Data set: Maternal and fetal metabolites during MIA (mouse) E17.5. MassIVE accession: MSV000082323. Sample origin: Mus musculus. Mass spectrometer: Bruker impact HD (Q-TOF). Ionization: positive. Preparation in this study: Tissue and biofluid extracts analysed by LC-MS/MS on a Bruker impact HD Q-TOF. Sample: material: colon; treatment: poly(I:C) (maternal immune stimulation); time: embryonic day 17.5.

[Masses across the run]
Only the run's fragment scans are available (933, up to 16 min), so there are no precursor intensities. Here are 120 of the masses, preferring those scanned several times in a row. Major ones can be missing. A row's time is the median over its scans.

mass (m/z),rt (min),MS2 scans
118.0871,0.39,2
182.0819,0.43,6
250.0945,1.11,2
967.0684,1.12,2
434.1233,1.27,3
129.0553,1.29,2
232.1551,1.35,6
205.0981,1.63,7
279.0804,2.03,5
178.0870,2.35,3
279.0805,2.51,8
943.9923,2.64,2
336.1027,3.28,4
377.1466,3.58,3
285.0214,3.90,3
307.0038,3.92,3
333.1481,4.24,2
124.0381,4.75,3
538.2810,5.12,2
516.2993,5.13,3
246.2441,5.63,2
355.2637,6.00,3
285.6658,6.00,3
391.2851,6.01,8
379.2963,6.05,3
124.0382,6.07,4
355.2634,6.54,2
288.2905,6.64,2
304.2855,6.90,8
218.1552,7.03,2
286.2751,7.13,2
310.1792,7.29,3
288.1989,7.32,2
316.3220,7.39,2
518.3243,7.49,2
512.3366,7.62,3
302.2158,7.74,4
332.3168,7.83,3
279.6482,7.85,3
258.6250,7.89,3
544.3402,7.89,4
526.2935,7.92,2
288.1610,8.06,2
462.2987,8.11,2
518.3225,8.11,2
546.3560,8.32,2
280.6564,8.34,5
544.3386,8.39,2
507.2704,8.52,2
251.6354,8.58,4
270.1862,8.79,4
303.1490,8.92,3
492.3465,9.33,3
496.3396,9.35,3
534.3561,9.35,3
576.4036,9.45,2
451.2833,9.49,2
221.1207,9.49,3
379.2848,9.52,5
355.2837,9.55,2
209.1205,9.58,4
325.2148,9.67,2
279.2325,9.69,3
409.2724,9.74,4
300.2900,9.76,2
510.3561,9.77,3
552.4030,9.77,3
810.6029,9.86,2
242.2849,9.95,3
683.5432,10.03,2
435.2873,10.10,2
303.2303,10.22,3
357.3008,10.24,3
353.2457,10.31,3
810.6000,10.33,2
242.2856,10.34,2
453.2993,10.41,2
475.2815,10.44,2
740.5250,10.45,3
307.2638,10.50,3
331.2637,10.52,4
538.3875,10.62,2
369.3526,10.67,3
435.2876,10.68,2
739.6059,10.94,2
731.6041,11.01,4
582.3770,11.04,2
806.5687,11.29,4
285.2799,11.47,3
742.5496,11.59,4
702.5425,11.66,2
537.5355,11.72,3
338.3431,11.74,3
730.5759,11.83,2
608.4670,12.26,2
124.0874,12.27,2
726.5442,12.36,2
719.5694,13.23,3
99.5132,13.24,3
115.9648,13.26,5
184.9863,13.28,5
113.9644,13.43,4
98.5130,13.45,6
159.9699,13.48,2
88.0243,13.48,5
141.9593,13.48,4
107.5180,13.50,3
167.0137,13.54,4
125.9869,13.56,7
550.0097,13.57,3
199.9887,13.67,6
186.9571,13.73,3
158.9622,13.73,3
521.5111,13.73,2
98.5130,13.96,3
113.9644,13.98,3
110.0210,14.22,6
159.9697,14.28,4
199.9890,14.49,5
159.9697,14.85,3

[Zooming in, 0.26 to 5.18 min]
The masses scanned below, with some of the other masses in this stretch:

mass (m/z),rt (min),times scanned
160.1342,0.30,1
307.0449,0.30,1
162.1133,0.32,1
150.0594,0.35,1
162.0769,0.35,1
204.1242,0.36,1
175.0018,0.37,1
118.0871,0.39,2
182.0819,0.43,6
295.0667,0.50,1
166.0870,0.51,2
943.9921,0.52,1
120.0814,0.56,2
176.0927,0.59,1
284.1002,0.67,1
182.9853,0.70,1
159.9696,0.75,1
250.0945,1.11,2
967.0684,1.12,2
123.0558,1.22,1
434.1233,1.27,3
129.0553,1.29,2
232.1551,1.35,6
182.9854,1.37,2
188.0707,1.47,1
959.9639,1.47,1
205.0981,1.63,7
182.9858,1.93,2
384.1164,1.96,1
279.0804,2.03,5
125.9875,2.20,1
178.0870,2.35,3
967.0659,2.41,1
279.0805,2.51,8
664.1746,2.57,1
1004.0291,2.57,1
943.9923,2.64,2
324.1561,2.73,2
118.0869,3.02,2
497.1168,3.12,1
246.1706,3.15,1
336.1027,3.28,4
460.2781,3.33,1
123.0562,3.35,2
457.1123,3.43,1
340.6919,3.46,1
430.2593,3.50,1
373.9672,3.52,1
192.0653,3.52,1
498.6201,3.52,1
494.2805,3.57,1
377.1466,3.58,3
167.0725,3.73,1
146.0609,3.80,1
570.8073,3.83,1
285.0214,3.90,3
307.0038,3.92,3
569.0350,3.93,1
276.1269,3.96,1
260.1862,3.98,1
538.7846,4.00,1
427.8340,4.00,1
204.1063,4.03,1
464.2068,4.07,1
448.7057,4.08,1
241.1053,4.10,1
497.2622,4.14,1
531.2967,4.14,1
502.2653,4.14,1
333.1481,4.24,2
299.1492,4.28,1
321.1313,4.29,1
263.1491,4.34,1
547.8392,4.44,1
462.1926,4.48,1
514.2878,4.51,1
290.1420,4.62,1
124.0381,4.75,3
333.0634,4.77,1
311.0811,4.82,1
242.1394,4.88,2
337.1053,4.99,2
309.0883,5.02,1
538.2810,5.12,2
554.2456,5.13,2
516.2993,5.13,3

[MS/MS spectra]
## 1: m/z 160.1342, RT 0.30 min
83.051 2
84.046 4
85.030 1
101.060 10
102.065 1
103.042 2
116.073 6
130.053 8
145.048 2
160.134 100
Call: Ion formula probably C8H18NO2+. A better scan would help confirm this.

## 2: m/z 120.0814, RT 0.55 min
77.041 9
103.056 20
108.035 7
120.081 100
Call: Composition C8H10N+; not identified further. A better scan would help confirm this.

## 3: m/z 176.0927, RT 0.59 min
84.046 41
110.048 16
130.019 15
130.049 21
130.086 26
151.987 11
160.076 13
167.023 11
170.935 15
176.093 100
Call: Ion formula probably C7H14NO4+.

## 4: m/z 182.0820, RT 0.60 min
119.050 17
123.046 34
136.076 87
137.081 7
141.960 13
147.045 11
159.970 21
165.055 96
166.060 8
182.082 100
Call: Neutral losses: H2O + NH3 to 147.045, CH2O2 to 136.076. By mass alone: 136.076 C8H10NO+. Formula: undetermined. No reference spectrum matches.

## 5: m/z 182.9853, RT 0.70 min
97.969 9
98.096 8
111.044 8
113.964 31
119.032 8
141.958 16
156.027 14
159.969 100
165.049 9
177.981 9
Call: Reads as inorganic or metal-containing ion. Confidence 0.80.

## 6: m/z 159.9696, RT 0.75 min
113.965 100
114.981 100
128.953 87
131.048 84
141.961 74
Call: Reads as inorganic or metal-containing ion. Confidence 0.65.

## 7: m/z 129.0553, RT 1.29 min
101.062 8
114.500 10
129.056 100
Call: Ion formula probably C6H9O3+. Possibly formed in the source.

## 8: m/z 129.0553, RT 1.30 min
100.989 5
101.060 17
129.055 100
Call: Ion formula probably C6H9O3+. Possibly formed in the source. Confidence 0.58.
Peak formulas, by exact mass:
101.060 C5H9O2+ (loss of CO)
129.055 C6H9O3+ (precursor)

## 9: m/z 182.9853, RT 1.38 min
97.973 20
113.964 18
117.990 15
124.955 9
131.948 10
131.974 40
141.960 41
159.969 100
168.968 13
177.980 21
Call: Reads as inorganic or metal-containing ion. Confidence 0.80.

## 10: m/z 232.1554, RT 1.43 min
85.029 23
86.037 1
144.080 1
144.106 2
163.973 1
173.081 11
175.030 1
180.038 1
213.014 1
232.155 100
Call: Composition C11H22NO4+; not identified further. Confidence 0.97. Likely class: Fatty Acyls. A better scan would help confirm this.
Peak formulas, by exact mass:
85.029 C4H5O2+
173.081 C8H13O4+ (loss of C3H9N)
232.155 C11H22NO4+ (precursor)

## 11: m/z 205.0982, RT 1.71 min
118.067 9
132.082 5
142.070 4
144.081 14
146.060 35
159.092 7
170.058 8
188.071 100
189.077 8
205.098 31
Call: Tryptophan, C11H12N2O2, [M+H]+, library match (level 2). SMILES [nH]1cc(CC(N)C(=O)O)c2ccccc12 The isomer O=C(O)CNCc1c[nH]c2ccccc12 fits about as well. Compound class: Organoheterocyclic compounds / Indoles and derivatives.
Peak formulas, by exact mass:
118.067 C8H8N+ (loss of C3H5NO2)
132.082 C9H10N+ (loss of C2H3NO2)
144.081 C10H10N+ (loss of CH3NO2)
159.092 C10H11N2+ (loss of CH2O2)
188.071 C11H10NO2+ (loss of NH3)
205.098 C11H13N2O2+ (precursor)

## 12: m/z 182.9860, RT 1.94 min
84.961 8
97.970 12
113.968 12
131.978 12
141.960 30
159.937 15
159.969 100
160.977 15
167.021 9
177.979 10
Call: Reads as inorganic or metal-containing ion. Confidence 0.80.

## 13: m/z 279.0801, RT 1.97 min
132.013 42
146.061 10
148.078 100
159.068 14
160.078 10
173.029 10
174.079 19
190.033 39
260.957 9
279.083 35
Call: Ion formula probably C13H15N2O3S+. Confidence 0.76. Likely class: Carboxylic acids and derivatives.
Peak formulas, by exact mass:
132.013 C4H6NO2S+
146.061 C9H8NO+
159.068 C10H9NO+•
173.029 C10H7NS+•
174.079 C10H10N2O+•
190.033 C10H8NOS+ (loss of C3H7NO2)
279.083 C13H15N2O3S+ (precursor)

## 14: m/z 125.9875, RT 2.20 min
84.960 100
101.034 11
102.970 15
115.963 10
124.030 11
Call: Reads as inorganic or metal-containing ion. Confidence 0.80.

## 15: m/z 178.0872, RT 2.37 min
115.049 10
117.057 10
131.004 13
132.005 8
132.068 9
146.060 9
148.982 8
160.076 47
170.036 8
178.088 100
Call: Composition C10H12NO2+; not identified further. A better scan would help confirm this.

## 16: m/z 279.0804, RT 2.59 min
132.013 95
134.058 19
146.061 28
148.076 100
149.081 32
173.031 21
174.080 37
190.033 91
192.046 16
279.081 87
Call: Tentatively O=C(O)C1CSC(Cc2c[nH]c3ccc(O)cc23)N1 (C13H14N2O3S, [M+H]+). Confidence 0.64. Likely class: Carboxylic acids and derivatives.
Ranked candidates for C13H14N2O3S [M+H]+:
64% O=C(O)C1CSC(Cc2c[nH]c3ccc(O)cc23)N1
36% something else
Peak formulas, by exact mass:
132.013 C4H6NO2S+
146.061 C9H8NO+
148.076 C9H10NO+
173.031 C10H7NS+•
174.080 C10H10N2O+•
190.033 C10H8NOS+ (loss of C3H7NO2)
279.081 C13H15N2O3S+ (precursor)

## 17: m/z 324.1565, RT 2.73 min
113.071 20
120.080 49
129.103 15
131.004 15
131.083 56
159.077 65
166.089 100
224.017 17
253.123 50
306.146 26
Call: Ion formula probably C15H22N3O5+.

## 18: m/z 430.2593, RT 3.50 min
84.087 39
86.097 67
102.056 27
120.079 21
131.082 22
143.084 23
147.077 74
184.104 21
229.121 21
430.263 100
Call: By mass alone: 147.077 C5H11N2O3+, 131.082 C5H11N2O2+, 102.056 C4H8NO2+, 86.097 C5H12N+. Formula: undetermined. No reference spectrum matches.

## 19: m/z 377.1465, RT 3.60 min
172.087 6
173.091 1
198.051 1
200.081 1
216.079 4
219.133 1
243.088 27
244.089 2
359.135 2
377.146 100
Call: Formula C17H20N4O6, ion [M+H]+. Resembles Riboflavin (Cc1cc2nc3c(=O)[nH]c(=O)nc-3n(CC(O)C(O)C(O)CO)c2cc1C) but not peak for peak; possibly an isomer. Compound class: Organoheterocyclic compounds / Pteridines and derivatives.
Peak formulas, by exact mass:
172.087 C10H10N3+
216.079 C13H12O3+•
377.146 C17H21N4O6+ (precursor)

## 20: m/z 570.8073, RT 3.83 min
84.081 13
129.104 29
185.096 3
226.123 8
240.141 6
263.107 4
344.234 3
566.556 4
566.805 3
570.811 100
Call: By mass alone: 84.081 C5H10N+. Formula: undetermined. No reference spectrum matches.

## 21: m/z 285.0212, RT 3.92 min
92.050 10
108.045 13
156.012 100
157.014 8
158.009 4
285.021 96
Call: [M+H]+ of C10H9ClN4O2S: Sulfachloropyridazine, Nc1ccc(S(=O)(=O)Nc2ccc(Cl)nn2)cc1, or an isomer much like it. Confidence 0.95.
Ranked candidates for C10H9ClN4O2S [M+H]+:
46% Sulfachloropyridazine, Nc1ccc(S(=O)(=O)Nc2ccc(Cl)nn2)cc1
4% Sulfaclozine, Nc1ccc(S(=O)(=O)Nc2cncc(Cl)n2)cc1
50% something else
Peak formulas, by exact mass:
92.050 C6H6N+
108.045 C6H6NO+
156.012 C6H6NO2S+
285.021 C10H10ClN4O2S+ (precursor)

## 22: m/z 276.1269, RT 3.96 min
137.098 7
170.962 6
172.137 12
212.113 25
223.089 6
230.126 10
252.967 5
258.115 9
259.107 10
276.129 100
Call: Composition C12H22NO4S+; not identified further. A better scan would help confirm this.

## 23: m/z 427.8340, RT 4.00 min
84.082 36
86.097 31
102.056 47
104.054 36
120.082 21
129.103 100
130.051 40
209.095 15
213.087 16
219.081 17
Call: By mass alone: 130.051 C5H8NO3+, 120.082 C8H10N+, 102.056 C4H8NO2+, 86.097 C5H12N+. Formula: undetermined. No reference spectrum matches.

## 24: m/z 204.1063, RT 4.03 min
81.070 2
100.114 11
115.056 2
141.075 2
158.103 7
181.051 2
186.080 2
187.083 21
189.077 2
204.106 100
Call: Ion formula probably C9H18NO2S+. A better scan would help confirm this.

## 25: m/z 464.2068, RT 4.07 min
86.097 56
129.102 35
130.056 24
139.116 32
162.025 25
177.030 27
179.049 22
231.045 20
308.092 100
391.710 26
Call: Ion formula probably C19H34N3O8S+. Confidence 0.53.
Ranked candidates for C19H33N3O8S [M+H]+:
39% GSHNA, CCCCCC1OC(O)CC1SCC(NC(=O)CCC(N)C(=O)O)C(=O)NCC(=O)O
5% 4-hydroxynonenal glutathione, CCCCCC(O)C(CC=O)SCC(NC(=O)CCC(N)C(=O)O)C(=O)NCC(=O)O
56% something else
Peak formulas, by exact mass:
86.097 C5H12N+
162.025 C8H6N2S+•
177.030 C8H5N2O3+
308.092 C10H18N3O6S+

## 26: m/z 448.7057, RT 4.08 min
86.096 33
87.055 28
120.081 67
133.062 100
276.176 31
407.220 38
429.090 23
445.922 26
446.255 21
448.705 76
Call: By mass alone: 120.081 C8H10N+, 86.096 C5H12N+. Formula: undetermined. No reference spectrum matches.

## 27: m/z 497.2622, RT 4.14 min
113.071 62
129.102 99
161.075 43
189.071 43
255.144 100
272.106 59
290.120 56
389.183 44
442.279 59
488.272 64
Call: By mass alone: 113.071 C5H9N2O+. Formula: undetermined. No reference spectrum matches.

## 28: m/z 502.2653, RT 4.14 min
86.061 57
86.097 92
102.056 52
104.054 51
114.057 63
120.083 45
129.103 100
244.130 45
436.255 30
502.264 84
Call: By mass alone: 129.103 C6H13N2O+, 102.056 C4H8NO2+, 86.097 C5H12N+, 86.061 C4H8NO+. Formula: undetermined. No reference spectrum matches.

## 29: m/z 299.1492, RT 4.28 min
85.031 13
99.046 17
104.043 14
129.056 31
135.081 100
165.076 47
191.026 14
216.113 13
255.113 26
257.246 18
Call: Ion formula probably C15H23O6+. Confidence 0.54.
Ranked candidates for C15H22O6 [M+H]+:
7% 2-[2-(4-methoxyphenyl)ethoxy]-6-methyloxane-3,4,5-triol, COc1ccc(CCOC2OC(C)C(O)C(O)C2O)cc1
4% Cc1ccc(C2OC(CO)C(O)C(C(O)CO)O2)cc1C
89% something else
Peak formulas, by exact mass:
129.056 C6H9O3+
135.081 C9H11O+
165.076 C6H13O5+

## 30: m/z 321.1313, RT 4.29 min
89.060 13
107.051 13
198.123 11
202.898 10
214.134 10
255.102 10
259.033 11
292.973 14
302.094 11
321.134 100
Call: Ion formula probably C15H22NaO6+. Another ion of the same compound would help confirm this.

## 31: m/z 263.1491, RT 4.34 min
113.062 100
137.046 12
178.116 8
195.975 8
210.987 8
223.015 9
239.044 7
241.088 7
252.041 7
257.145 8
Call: Ion formula probably C12H23O6+. Another ion of the same compound would help confirm this. Some main peaks are unassigned, so the spectrum may be mixed.

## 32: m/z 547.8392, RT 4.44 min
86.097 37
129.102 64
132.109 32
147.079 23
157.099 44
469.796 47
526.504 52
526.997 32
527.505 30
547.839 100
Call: Neutral losses: C6H6 to 469.796. By mass alone: 86.097 C5H12N+. Formula: undetermined. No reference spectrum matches.

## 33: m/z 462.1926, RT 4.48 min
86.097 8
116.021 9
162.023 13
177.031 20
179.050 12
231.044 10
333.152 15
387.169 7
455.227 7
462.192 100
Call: Likely formula C19H31N3O8S ([M+H]+, ion C19H32N3O8S+). A better scan would help confirm this. Confidence 0.76.
Peak formulas, by exact mass:
86.097 C5H12N+
162.023 C5H8NO3S+
333.152 C17H23N3O2S+•
462.192 C19H32N3O8S+ (precursor)

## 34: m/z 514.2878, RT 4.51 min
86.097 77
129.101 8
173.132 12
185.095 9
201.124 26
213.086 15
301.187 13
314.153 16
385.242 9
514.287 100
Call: By mass alone: 86.097 C5H12N+. Formula: undetermined. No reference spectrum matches.

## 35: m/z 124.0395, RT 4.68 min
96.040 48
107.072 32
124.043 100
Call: Composition C6H6NO2+; not identified further.

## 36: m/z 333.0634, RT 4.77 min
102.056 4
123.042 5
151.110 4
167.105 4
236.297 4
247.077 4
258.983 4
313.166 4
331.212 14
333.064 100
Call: Composition C12H14N4NaO4S+; not identified further. Another ion of the same compound would help confirm this.

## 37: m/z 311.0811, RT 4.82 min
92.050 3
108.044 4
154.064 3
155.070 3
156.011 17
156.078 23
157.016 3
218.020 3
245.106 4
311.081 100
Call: C12H14N4O4S, [M+H]+: Sulfadimethoxine or an isomer (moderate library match). c1(OC)cc(NS(=O)(=O)c2ccc(N)cc2)nc(OC)n1 Ambiguous: Sulfadoxine (COc1ncnc(NS(=O)(=O)c2ccc(N)cc2)c1OC) fits too.
Peak formulas, by exact mass:
92.050 C6H6N+
108.044 C6H6NO+
154.064 C8H10O3+•
155.070 C6H9N3O2+•
156.011 C4H4N4OS+•
156.078 C6H10N3O2+
245.106 C12H13N4O2+ (loss of H2O2S)
311.081 C12H15N4O4S+ (precursor)

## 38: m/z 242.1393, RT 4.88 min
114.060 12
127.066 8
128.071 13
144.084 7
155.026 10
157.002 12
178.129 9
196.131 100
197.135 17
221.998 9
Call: Ion formula probably C12H20NO4+.

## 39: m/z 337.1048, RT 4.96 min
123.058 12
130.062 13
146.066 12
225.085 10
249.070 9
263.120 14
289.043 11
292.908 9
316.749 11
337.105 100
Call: Ion formula probably C18H18NaO5+. A better scan would help confirm this.

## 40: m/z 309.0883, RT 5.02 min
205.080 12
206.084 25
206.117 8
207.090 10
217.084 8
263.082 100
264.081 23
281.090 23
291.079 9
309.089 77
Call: Ion formula probably C17H13N2O4+. A better scan would help confirm this. Confidence 0.68.
Ranked candidates for C17H12N2O4 [M+H]+:
29% Flazin, O=C(O)c1cc2c([nH]c3ccccc32)c(-c2ccc(CO)o2)n1
4% Chaetominedione, O=c1[nH]c(O)c2cc3ccccc3nc2c1-c1ccc(CO)o1
67% something else
Peak formulas, by exact mass:
206.084 C14H10N2+•
263.082 C16H11N2O2+ (loss of CH2O2)
291.079 C17H11N2O3+ (loss of H2O)
309.089 C17H13N2O4+ (precursor)

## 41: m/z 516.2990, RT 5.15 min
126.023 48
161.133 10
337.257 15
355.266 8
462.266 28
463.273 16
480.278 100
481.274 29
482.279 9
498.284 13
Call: Tentative: taurohyocholic acid (C26H45NO7S, [M+H]+), CC(CCC(=O)NCCS(=O)(=O)O)C1CCC2C3C(O)C(O)C4CC(O)CCC4(C)C3CCC12C, or a close isomer. Belongs to Steroids and steroid derivatives.
Peak formulas, by exact mass:
126.023 C2H8NO3S+
337.257 C21H37OS+
355.266 C24H35O2+
463.273 C23H43O7S+ (loss of C3H3N)
480.278 C26H42NO5S+ (loss of 2 H2O)

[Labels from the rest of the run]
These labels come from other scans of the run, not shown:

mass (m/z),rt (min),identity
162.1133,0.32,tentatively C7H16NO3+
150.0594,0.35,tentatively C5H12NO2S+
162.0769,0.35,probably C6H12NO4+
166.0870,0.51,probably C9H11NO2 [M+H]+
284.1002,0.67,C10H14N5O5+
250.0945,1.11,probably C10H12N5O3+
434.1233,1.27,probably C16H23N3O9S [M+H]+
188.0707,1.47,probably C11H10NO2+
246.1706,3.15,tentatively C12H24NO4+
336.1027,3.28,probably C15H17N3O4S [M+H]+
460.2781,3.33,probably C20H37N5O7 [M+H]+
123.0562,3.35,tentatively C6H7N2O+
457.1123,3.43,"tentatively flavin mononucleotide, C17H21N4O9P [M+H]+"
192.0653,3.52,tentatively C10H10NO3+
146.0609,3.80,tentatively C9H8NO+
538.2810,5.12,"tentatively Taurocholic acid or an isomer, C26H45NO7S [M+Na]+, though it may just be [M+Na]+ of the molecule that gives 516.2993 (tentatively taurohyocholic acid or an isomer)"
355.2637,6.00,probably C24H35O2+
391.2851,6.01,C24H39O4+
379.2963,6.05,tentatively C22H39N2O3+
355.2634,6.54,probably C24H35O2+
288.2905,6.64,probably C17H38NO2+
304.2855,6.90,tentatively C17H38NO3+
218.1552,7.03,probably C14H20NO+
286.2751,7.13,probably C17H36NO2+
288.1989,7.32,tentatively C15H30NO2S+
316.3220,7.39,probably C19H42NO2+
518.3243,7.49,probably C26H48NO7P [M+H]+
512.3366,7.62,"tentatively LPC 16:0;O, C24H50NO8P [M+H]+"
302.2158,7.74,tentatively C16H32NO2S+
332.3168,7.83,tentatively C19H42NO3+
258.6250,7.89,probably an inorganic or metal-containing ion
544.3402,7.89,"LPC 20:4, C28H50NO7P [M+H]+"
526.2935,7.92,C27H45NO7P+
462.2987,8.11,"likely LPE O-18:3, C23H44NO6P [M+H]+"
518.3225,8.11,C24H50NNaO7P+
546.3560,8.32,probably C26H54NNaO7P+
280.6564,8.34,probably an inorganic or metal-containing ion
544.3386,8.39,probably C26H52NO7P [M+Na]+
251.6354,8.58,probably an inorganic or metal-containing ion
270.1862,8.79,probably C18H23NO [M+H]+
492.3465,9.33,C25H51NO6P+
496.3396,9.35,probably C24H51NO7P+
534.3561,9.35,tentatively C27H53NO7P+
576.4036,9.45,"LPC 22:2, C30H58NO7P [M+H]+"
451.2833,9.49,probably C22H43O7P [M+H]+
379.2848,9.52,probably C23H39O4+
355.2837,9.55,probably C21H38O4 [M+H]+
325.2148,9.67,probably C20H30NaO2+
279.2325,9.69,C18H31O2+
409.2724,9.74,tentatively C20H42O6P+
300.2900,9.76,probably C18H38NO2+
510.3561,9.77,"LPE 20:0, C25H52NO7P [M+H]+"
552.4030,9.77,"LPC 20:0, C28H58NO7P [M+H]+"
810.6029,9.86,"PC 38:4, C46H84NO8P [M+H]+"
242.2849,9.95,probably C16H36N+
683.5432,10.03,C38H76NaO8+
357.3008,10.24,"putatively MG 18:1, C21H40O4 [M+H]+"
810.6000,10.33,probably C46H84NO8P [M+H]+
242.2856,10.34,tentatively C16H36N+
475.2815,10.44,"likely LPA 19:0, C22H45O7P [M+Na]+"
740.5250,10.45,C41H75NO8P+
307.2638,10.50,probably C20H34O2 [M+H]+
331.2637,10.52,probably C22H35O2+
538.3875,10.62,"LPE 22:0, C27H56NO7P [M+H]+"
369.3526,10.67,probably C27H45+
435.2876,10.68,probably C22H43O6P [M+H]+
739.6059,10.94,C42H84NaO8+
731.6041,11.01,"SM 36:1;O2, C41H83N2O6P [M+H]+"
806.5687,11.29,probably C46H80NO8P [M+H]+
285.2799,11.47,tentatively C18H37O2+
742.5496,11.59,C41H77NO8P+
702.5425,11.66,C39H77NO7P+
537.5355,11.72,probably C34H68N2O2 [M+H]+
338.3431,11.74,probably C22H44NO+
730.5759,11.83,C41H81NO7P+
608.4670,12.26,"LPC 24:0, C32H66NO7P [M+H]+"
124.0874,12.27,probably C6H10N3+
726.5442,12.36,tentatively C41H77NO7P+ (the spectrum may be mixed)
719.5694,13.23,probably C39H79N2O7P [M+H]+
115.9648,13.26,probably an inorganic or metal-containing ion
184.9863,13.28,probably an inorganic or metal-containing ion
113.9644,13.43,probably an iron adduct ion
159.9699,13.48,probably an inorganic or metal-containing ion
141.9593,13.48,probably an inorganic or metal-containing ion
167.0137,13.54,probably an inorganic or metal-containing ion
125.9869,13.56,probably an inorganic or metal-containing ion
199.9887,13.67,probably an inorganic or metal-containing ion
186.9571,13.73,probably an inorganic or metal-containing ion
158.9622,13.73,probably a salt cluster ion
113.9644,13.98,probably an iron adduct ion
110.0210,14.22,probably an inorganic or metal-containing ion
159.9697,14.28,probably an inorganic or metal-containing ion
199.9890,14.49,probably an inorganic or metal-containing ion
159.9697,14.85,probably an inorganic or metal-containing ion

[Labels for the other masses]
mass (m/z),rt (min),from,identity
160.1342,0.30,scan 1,tentatively C8H18NO2+
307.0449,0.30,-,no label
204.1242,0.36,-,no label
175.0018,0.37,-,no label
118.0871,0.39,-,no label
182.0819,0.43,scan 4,no label
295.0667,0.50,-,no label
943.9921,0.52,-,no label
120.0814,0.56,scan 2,probably C8H10N+
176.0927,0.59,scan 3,tentatively C7H14NO4+
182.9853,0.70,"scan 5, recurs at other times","probably an inorganic or metal-containing ion (perhaps background, or a peak's tail)"
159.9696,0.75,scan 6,probably an inorganic or metal-containing ion
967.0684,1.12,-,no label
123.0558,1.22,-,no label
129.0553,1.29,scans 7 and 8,tentatively C6H9O3+
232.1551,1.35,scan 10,probably C11H22NO4+
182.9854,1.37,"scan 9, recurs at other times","probably an inorganic or metal-containing ion (perhaps background, or a peak's tail)"
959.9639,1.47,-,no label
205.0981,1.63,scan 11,"putatively Tryptophan or an isomer, C11H12N2O2 [M+H]+"
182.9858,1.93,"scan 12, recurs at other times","probably an inorganic or metal-containing ion (perhaps background, or a peak's tail)"
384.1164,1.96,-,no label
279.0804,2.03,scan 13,tentatively C13H15N2O3S+
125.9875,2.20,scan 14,probably an inorganic or metal-containing ion
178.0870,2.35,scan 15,probably C10H12NO2+
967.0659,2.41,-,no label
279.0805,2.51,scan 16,"tentatively O=C(O)C1CSC(Cc2c[nH]c3ccc(O)cc23)N1, C13H14N2O3S [M+H]+"
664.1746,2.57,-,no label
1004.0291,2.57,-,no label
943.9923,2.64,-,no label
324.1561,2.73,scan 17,tentatively C15H22N3O5+
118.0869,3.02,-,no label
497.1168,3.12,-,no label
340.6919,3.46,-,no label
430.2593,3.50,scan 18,no label
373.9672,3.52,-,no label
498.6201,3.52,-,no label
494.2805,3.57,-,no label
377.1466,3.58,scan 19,"tentatively Riboflavin or an isomer, C17H20N4O6 [M+H]+"
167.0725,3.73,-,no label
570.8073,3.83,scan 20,no label
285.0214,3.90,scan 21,"Sulfachloropyridazine or an isomer, C10H9ClN4O2S [M+H]+, often an added standard"
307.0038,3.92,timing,"probably [M+Na]+ of the molecule that gives 285.0214 (Sulfachloropyridazine or an isomer), often an added standard"
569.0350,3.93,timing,"probably [2M+H]+ of the molecule that gives 285.0214 (Sulfachloropyridazine or an isomer), often an added standard"
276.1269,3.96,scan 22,probably C12H22NO4S+
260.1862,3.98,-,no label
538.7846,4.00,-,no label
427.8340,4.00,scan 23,no label
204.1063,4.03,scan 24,tentatively C9H18NO2S+
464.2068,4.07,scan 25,tentatively C19H34N3O8S+
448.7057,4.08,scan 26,no label
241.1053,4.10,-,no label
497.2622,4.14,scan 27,no label
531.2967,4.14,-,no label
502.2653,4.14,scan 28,no label
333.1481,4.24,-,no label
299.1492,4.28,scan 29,tentatively C15H23O6+
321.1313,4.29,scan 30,tentatively C15H22NaO6+
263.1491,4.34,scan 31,tentatively C12H23O6+ (the spectrum may be mixed)
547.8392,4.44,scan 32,no label
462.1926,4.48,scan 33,probably C19H31N3O8S [M+H]+
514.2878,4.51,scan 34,no label
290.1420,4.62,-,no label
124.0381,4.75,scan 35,probably C6H6NO2+
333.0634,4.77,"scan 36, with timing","probably [M+Na]+ of the molecule that gives 311.0811 (tentatively Sulfadimethoxine or an isomer), often an added standard"
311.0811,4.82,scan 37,"tentatively Sulfadimethoxine or an isomer, C12H14N4O4S [M+H]+, often an added standard"
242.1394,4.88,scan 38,tentatively C12H20NO4+
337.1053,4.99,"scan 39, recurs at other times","tentatively C18H18NaO5+ (perhaps background, or a peak's tail)"
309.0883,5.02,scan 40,tentatively C17H13N2O4+
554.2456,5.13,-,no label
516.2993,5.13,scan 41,"tentatively taurohyocholic acid or an isomer, C26H45NO7S [M+H]+"
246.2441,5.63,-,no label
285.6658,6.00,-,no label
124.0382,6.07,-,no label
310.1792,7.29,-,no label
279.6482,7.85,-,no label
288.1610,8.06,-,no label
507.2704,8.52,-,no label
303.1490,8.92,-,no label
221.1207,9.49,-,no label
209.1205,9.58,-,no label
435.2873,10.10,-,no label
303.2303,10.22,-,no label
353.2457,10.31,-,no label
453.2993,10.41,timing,probably [M+H]+ of the molecule that gives 475.2815 (likely LPA 19:0)
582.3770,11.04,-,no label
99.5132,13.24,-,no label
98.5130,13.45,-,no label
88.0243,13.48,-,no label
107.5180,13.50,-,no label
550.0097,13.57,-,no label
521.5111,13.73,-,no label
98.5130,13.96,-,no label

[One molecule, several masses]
- At 3.90 min, 3 masses probably come from one molecule, Sulfachloropyridazine or an isomer (C10H9ClN4O2S), often an added standard: 285.0214 [M+H]+, 307.0038 [M+Na]+ and 569.0350 [2M+H]+.
- At 4.82 min, 2 masses probably come from one molecule, tentatively Sulfadimethoxine or an isomer (C12H14N4O4S), often an added standard: 311.0811 [M+H]+ and 333.0634 [M+Na]+.
- At 10.44 min, 2 masses probably come from one molecule, likely LPA 19:0 (C22H45O7P): 475.2815 [M+Na]+ and 453.2993 [M+H]+.